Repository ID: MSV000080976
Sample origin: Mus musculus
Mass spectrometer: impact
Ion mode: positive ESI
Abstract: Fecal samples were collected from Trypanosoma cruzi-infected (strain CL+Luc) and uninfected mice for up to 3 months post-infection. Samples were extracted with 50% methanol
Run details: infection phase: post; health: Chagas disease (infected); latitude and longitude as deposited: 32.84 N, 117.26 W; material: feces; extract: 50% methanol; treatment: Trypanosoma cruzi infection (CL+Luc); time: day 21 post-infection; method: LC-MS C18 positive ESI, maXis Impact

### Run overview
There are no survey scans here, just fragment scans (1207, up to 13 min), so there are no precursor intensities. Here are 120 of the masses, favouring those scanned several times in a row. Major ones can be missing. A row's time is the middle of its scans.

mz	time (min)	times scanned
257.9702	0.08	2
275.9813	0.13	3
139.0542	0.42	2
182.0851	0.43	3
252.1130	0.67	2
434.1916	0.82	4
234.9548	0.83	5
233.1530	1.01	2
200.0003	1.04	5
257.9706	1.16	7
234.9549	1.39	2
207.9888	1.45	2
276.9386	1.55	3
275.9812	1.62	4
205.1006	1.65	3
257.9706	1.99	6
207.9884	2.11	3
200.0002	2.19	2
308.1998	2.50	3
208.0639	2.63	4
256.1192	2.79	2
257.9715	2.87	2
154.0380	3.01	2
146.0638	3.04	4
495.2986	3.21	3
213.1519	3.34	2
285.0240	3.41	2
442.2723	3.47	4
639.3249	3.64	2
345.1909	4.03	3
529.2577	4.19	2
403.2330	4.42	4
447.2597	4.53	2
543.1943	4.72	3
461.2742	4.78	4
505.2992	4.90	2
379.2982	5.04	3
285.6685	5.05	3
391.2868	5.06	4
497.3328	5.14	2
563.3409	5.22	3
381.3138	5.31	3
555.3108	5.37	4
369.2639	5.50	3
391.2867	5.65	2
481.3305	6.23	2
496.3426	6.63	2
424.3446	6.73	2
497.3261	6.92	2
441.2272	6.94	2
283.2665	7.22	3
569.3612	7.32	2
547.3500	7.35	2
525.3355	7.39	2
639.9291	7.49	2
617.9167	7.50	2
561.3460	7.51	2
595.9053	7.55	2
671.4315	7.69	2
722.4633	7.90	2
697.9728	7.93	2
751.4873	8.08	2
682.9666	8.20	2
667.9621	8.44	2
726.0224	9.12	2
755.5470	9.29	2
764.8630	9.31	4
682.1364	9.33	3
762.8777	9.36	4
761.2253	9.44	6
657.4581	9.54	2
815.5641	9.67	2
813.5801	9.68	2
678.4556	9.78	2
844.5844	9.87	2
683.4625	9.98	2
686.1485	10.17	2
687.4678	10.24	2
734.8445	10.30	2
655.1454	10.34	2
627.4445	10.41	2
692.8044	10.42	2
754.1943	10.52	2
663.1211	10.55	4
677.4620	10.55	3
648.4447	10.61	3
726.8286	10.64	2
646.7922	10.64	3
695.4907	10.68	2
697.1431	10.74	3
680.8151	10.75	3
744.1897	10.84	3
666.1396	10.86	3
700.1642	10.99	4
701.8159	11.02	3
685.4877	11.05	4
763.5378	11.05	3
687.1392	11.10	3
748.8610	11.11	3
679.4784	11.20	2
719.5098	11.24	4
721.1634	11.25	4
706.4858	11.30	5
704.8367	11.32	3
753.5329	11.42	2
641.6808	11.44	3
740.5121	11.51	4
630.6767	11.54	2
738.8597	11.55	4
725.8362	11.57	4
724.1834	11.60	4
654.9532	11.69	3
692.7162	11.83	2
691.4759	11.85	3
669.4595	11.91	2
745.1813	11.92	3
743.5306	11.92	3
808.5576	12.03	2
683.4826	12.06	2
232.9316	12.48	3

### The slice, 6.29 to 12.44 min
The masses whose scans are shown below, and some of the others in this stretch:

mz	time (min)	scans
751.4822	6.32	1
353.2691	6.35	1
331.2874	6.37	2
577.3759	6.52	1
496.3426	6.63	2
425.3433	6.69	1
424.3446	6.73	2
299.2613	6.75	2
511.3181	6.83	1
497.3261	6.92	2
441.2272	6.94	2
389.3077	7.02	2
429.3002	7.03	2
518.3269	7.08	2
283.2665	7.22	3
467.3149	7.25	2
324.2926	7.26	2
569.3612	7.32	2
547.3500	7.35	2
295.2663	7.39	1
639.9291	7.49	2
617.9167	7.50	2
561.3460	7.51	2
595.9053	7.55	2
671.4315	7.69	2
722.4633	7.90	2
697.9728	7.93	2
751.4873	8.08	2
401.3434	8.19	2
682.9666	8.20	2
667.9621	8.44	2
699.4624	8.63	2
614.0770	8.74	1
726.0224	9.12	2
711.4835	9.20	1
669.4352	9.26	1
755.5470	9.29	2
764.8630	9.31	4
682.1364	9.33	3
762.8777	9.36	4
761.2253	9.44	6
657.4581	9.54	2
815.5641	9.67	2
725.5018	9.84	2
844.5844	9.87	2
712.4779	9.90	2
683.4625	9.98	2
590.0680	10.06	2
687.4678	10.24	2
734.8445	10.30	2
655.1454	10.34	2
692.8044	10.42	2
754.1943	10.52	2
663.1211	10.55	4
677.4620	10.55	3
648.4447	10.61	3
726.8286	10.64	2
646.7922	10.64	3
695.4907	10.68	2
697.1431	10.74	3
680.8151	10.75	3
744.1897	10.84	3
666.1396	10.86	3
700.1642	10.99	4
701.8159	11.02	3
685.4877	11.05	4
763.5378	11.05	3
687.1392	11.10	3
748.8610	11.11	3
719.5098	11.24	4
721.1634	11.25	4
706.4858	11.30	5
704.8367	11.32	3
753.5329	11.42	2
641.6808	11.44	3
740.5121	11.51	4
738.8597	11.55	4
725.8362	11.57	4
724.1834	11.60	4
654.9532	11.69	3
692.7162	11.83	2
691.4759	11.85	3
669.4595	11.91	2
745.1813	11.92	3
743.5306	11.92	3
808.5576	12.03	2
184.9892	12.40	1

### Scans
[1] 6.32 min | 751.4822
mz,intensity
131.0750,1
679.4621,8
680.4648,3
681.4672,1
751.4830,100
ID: Best ion formula, uncertain: C36H72NaO14+. This ion alone may not settle the call. Confidence 0.77.

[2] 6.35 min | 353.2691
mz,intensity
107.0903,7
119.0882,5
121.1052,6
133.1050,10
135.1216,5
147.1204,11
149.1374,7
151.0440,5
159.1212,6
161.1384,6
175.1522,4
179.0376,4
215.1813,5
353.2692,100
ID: The ion is C19H38NaO4+. This ion alone may not settle the call.

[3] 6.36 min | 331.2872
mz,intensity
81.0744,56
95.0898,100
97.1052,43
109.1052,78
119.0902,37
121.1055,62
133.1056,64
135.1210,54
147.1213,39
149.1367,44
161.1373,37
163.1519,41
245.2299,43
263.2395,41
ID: C19H39O4+; most likely C19H38O4 as [M+H]+. No structure assigned. Some main peaks are unassigned, so the spectrum may be mixed.

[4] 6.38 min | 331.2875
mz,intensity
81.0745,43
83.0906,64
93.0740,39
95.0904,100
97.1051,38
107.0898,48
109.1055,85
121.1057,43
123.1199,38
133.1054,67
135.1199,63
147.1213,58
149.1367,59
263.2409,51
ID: Best ion formula, uncertain: C19H39O4+. This scan alone may not settle the call. Some main peaks are unassigned, so the spectrum may be mixed.

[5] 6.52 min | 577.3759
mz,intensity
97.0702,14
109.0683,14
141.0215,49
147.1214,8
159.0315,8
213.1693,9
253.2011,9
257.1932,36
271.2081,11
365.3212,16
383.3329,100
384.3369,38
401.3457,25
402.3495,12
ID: C33H53O8+; most likely C33H52O8 as [M+H]+. No structure assigned. Confidence 0.85.
Peak formulas, by exact mass:
257.1932 C18H25O+
271.2081 C19H27O+
365.3212 C27H41+
383.3329 C27H43O+ (C6H10O7 lost)
401.3457 C27H45O2+ (C6H8O6 lost)

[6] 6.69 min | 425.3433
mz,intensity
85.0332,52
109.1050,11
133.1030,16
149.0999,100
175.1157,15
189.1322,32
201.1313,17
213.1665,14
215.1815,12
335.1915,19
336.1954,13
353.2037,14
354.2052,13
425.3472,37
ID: Best ion formula, uncertain: C29H45O2+. Some main peaks are unassigned, so the spectrum may be mixed.

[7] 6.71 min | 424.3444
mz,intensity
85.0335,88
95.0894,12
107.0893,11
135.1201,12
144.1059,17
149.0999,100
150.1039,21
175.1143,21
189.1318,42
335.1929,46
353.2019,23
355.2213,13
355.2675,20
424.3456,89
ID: Best ion formula, uncertain: C25H46NO4+. This scan alone may not settle the call. Some main peaks are unassigned, so the spectrum may be mixed.

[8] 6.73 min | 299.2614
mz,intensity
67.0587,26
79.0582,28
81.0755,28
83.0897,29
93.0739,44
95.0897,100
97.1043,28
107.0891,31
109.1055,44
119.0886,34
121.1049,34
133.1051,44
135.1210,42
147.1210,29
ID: The ion is C18H35O3+. This scan alone may not settle the call. Some main peaks are unassigned, so the spectrum may be mixed.

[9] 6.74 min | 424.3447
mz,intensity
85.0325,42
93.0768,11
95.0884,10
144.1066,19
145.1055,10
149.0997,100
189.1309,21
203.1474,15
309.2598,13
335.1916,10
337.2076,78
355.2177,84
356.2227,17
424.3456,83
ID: Best ion formula, uncertain: C25H46NO4+. This scan alone may not settle the call. Some main peaks are unassigned, so the spectrum may be mixed.

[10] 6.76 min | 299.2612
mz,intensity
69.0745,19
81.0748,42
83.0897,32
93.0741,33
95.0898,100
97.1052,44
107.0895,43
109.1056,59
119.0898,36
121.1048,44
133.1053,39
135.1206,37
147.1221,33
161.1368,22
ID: The ion is C18H35O3+. This scan alone may not settle the call. Some main peaks are unassigned, so the spectrum may be mixed.

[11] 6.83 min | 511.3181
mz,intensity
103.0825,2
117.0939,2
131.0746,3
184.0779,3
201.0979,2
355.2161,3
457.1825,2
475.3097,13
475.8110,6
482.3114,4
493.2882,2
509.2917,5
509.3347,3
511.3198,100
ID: The ion is C26H49NaO6P+. This ion alone may not settle the call.

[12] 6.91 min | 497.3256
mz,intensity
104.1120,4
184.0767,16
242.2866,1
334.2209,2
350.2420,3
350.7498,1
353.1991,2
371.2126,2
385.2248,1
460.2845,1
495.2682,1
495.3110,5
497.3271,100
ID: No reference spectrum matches. Tentative formulas, best first: C26H45N2O7+, score 0.12.

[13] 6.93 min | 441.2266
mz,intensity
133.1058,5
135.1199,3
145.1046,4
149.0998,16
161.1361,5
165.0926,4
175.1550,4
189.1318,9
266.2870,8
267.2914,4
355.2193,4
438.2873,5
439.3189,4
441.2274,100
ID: The ion is C24H34NaO6+. This scan alone may not settle the call.

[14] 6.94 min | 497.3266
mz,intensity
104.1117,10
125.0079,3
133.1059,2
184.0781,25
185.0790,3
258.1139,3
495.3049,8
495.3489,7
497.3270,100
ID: Best ion formula, uncertain: C29H46NaO5+. This scan alone may not settle the call.

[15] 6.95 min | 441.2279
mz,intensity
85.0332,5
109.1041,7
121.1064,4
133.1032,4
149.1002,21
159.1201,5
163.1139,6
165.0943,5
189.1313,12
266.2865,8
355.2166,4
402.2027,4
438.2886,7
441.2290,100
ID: Best ion formula, uncertain: C24H34NaO6+. This scan alone may not settle the call.

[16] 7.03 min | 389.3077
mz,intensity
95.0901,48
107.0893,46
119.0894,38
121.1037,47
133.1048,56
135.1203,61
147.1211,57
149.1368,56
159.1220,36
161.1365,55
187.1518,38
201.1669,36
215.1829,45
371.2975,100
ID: The ion is C25H41O3+. This scan alone may not settle the call. Some main peaks are unassigned, so the spectrum may be mixed.

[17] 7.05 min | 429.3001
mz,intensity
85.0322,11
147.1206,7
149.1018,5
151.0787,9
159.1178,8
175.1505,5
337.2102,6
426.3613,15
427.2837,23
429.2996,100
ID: Best ion formula, uncertain: C25H42NaO4+. This scan alone may not settle the call.

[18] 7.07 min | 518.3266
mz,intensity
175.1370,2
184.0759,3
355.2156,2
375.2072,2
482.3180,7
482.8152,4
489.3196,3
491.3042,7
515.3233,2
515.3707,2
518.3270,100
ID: Best ion formula, uncertain: C26H49NO7P+. This scan alone may not settle the call.

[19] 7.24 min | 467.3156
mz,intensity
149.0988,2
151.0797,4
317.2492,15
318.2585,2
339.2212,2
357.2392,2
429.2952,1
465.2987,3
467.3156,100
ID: Best ion formula, uncertain: C28H44NaO4+. This scan alone may not settle the call. Confidence 0.80.
Peak formulas, by exact mass:
357.2392 C21H34NaO3+ (C7H10O lost)
467.3156 C28H44NaO4+ (precursor)

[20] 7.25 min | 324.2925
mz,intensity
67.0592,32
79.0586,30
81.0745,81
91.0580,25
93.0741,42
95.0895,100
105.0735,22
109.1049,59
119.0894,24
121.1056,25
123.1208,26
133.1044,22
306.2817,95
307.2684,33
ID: Best ion formula, uncertain: C20H38NO2+. This scan alone may not settle the call. Some main peaks are unassigned, so the spectrum may be mixed.

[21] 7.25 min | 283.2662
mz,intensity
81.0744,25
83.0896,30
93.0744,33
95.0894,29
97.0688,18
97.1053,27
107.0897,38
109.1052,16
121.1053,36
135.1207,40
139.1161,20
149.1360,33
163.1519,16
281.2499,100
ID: Best ion formula, uncertain: C18H35O2+. Some main peaks are unassigned, so the spectrum may be mixed.

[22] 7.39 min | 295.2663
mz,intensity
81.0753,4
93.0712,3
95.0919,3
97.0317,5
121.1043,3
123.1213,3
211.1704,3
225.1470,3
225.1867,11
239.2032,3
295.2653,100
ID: Best ion formula, uncertain: C19H35O2+. Confidence 0.73.
Peak formulas, by exact mass:
93.0712 C7H9+
211.1704 C13H23O2+ (C6H12 lost)
225.1867 C14H25O2+ (C5H10 lost)
239.2032 C15H27O2+ (C4H8 lost)
295.2653 C19H35O2+ (precursor)

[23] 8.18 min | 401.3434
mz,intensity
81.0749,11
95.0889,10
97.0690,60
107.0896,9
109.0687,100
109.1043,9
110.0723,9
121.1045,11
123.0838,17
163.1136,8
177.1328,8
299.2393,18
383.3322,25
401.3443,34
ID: C27H45O2+; most likely C27H44O2 as [M+H]+. No structure assigned. Some main peaks are unassigned, so the spectrum may be mixed.

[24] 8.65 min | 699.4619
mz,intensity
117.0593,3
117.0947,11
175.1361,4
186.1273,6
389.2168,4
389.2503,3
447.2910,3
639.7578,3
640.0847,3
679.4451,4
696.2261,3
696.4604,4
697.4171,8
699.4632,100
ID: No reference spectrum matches. No confident formula.

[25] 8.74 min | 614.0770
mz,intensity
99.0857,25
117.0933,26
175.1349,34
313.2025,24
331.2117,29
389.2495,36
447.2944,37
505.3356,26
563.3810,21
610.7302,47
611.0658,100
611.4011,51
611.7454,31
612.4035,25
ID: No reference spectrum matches. No confident formula.

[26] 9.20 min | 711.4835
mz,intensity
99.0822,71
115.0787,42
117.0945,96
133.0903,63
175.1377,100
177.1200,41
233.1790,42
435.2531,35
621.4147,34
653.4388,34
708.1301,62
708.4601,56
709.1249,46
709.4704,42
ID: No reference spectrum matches. No confident formula.

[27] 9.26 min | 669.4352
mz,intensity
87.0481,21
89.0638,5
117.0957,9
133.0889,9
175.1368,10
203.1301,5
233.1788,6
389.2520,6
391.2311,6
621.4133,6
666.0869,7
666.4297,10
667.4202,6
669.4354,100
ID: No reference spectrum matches. No confident formula.

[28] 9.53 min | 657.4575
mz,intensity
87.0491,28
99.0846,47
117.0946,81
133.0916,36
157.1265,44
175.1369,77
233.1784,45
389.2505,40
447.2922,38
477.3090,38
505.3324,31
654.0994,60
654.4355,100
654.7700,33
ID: Best ion formula, uncertain: C34H66NaO10+. The call may need more than this one scan. Some main peaks are unassigned, so the spectrum may be mixed.

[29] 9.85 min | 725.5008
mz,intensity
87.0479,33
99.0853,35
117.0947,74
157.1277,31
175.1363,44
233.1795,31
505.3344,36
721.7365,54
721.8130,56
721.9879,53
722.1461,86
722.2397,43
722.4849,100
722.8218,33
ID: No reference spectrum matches. No confident formula.

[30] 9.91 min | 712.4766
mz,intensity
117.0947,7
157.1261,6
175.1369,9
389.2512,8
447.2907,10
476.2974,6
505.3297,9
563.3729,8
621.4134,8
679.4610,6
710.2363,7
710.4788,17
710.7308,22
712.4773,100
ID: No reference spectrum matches. No confident formula. Losses from the precursor: C3H9NO2 to 621.4134.

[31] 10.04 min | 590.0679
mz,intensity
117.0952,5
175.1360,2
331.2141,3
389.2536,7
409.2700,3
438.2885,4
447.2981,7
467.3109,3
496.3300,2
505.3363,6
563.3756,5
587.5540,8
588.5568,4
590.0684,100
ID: Likely inorganic or metal-containing ion. This scan alone may not settle the call. Confidence 0.77.

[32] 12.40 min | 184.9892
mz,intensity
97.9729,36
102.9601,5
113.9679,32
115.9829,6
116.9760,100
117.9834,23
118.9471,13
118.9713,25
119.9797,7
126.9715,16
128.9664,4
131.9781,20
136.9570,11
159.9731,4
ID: Likely inorganic or metal-containing ion. Confidence 0.80.

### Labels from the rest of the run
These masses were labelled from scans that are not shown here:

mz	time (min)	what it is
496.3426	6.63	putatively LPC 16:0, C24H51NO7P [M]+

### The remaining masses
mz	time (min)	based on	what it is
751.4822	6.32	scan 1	tentatively C36H72NaO14+
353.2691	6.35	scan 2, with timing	probably [M+Na]+ of the molecule that gives 331.2874 (C19H38O4)
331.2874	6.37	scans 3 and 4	probably C19H38O4 [M+H]+ (the spectrum may be mixed)
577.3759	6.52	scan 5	probably C33H52O8 [M+H]+
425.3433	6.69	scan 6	tentatively C29H45O2+ (the spectrum may be mixed)
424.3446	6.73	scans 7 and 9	tentatively C25H46NO4+ (the spectrum may be mixed)
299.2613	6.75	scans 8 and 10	probably C18H35O3+ (the spectrum may be mixed)
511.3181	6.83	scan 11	probably C26H49NaO6P+
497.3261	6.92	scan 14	tentatively C29H46NaO5+
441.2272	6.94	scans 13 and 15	probably C24H34NaO6+
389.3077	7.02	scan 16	probably C25H41O3+ (the spectrum may be mixed)
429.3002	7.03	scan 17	tentatively C25H42NaO4+
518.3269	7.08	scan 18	tentatively C26H49NO7P+, in a PEG-type series, so probably a contaminant
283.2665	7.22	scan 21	tentatively C18H35O2+ (the spectrum may be mixed)
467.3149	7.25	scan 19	tentatively C28H44NaO4+
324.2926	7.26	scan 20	tentatively C20H38NO2+ (the spectrum may be mixed)
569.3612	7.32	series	probably an ethoxylated polymer, one of a series 44.026 Da apart in neutral mass
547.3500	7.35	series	probably an ethoxylated polymer, one of a series 44.026 Da apart in neutral mass
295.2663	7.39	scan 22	tentatively C19H35O2+
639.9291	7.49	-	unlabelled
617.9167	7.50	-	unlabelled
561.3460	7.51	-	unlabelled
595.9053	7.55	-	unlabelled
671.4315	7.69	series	probably an ethoxylated polymer, one of a series 44.026 Da apart in neutral mass
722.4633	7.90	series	probably an ethoxylated polymer, one of a series 44.026 Da apart in neutral mass
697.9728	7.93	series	probably an ethoxylated polymer, one of a series 44.026 Da apart in neutral mass
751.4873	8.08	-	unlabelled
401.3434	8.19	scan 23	probably C27H44O2 [M+H]+ (the spectrum may be mixed)
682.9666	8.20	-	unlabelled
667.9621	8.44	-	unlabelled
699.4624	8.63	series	probably an ethoxylated polymer, one of a series 44.026 Da apart in neutral mass
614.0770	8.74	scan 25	unlabelled
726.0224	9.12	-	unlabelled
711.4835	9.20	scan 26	unlabelled
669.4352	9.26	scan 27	unlabelled
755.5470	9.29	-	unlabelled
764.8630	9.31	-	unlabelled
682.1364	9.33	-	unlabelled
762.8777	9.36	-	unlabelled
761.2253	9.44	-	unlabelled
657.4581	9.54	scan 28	tentatively C34H66NaO10+ (the spectrum may be mixed), in a PEG-type series, so probably a contaminant
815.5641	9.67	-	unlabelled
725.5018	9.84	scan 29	unlabelled
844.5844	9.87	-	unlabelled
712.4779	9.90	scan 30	unlabelled
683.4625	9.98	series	probably an ethoxylated polymer, one of a series 44.026 Da apart in neutral mass
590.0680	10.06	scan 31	probably an inorganic or metal-containing ion
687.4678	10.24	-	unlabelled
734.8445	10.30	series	probably an ethoxylated polymer, one of a series 44.026 Da apart in neutral mass
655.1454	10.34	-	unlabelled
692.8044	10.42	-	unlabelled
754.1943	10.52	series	probably an ethoxylated polymer, one of a series 44.026 Da apart in neutral mass
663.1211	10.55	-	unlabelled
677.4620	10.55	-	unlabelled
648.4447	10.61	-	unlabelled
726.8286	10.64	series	probably an ethoxylated polymer, one of a series 44.026 Da apart in neutral mass
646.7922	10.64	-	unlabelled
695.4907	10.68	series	probably an ethoxylated polymer, one of a series 44.026 Da apart in neutral mass
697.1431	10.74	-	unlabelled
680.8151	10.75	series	probably an ethoxylated polymer, one of a series 44.026 Da apart in neutral mass
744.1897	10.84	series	probably an ethoxylated polymer, one of a series 44.026 Da apart in neutral mass
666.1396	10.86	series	probably an ethoxylated polymer, one of a series 44.026 Da apart in neutral mass
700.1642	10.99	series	probably an ethoxylated polymer, one of a series 44.026 Da apart in neutral mass
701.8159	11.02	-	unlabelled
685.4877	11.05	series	probably an ethoxylated polymer, one of a series 44.026 Da apart in neutral mass
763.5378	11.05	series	probably an ethoxylated polymer, one of a series 44.026 Da apart in neutral mass
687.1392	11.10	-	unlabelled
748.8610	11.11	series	probably an ethoxylated polymer, one of a series 44.026 Da apart in neutral mass
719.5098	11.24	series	probably an ethoxylated polymer, one of a series 44.026 Da apart in neutral mass
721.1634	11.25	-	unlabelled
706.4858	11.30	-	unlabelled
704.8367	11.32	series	probably an ethoxylated polymer, one of a series 44.026 Da apart in neutral mass
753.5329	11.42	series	probably an ethoxylated polymer, one of a series 44.026 Da apart in neutral mass
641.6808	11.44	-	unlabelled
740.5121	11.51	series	probably an ethoxylated polymer, one of a series 44.026 Da apart in neutral mass
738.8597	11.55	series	probably an ethoxylated polymer, one of a series 44.026 Da apart in neutral mass
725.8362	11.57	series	probably an ethoxylated polymer, one of a series 44.026 Da apart in neutral mass
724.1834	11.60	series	probably an ethoxylated polymer, one of a series 44.026 Da apart in neutral mass
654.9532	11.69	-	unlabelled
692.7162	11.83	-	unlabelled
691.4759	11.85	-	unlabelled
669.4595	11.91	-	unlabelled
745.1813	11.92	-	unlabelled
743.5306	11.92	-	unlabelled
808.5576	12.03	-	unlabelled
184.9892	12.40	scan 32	probably an inorganic or metal-containing ion

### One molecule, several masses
- At 6.37 min, 2 masses probably come from one molecule, C19H38O4: 331.2874 [M+H]+ and 353.2691 [M+Na]+.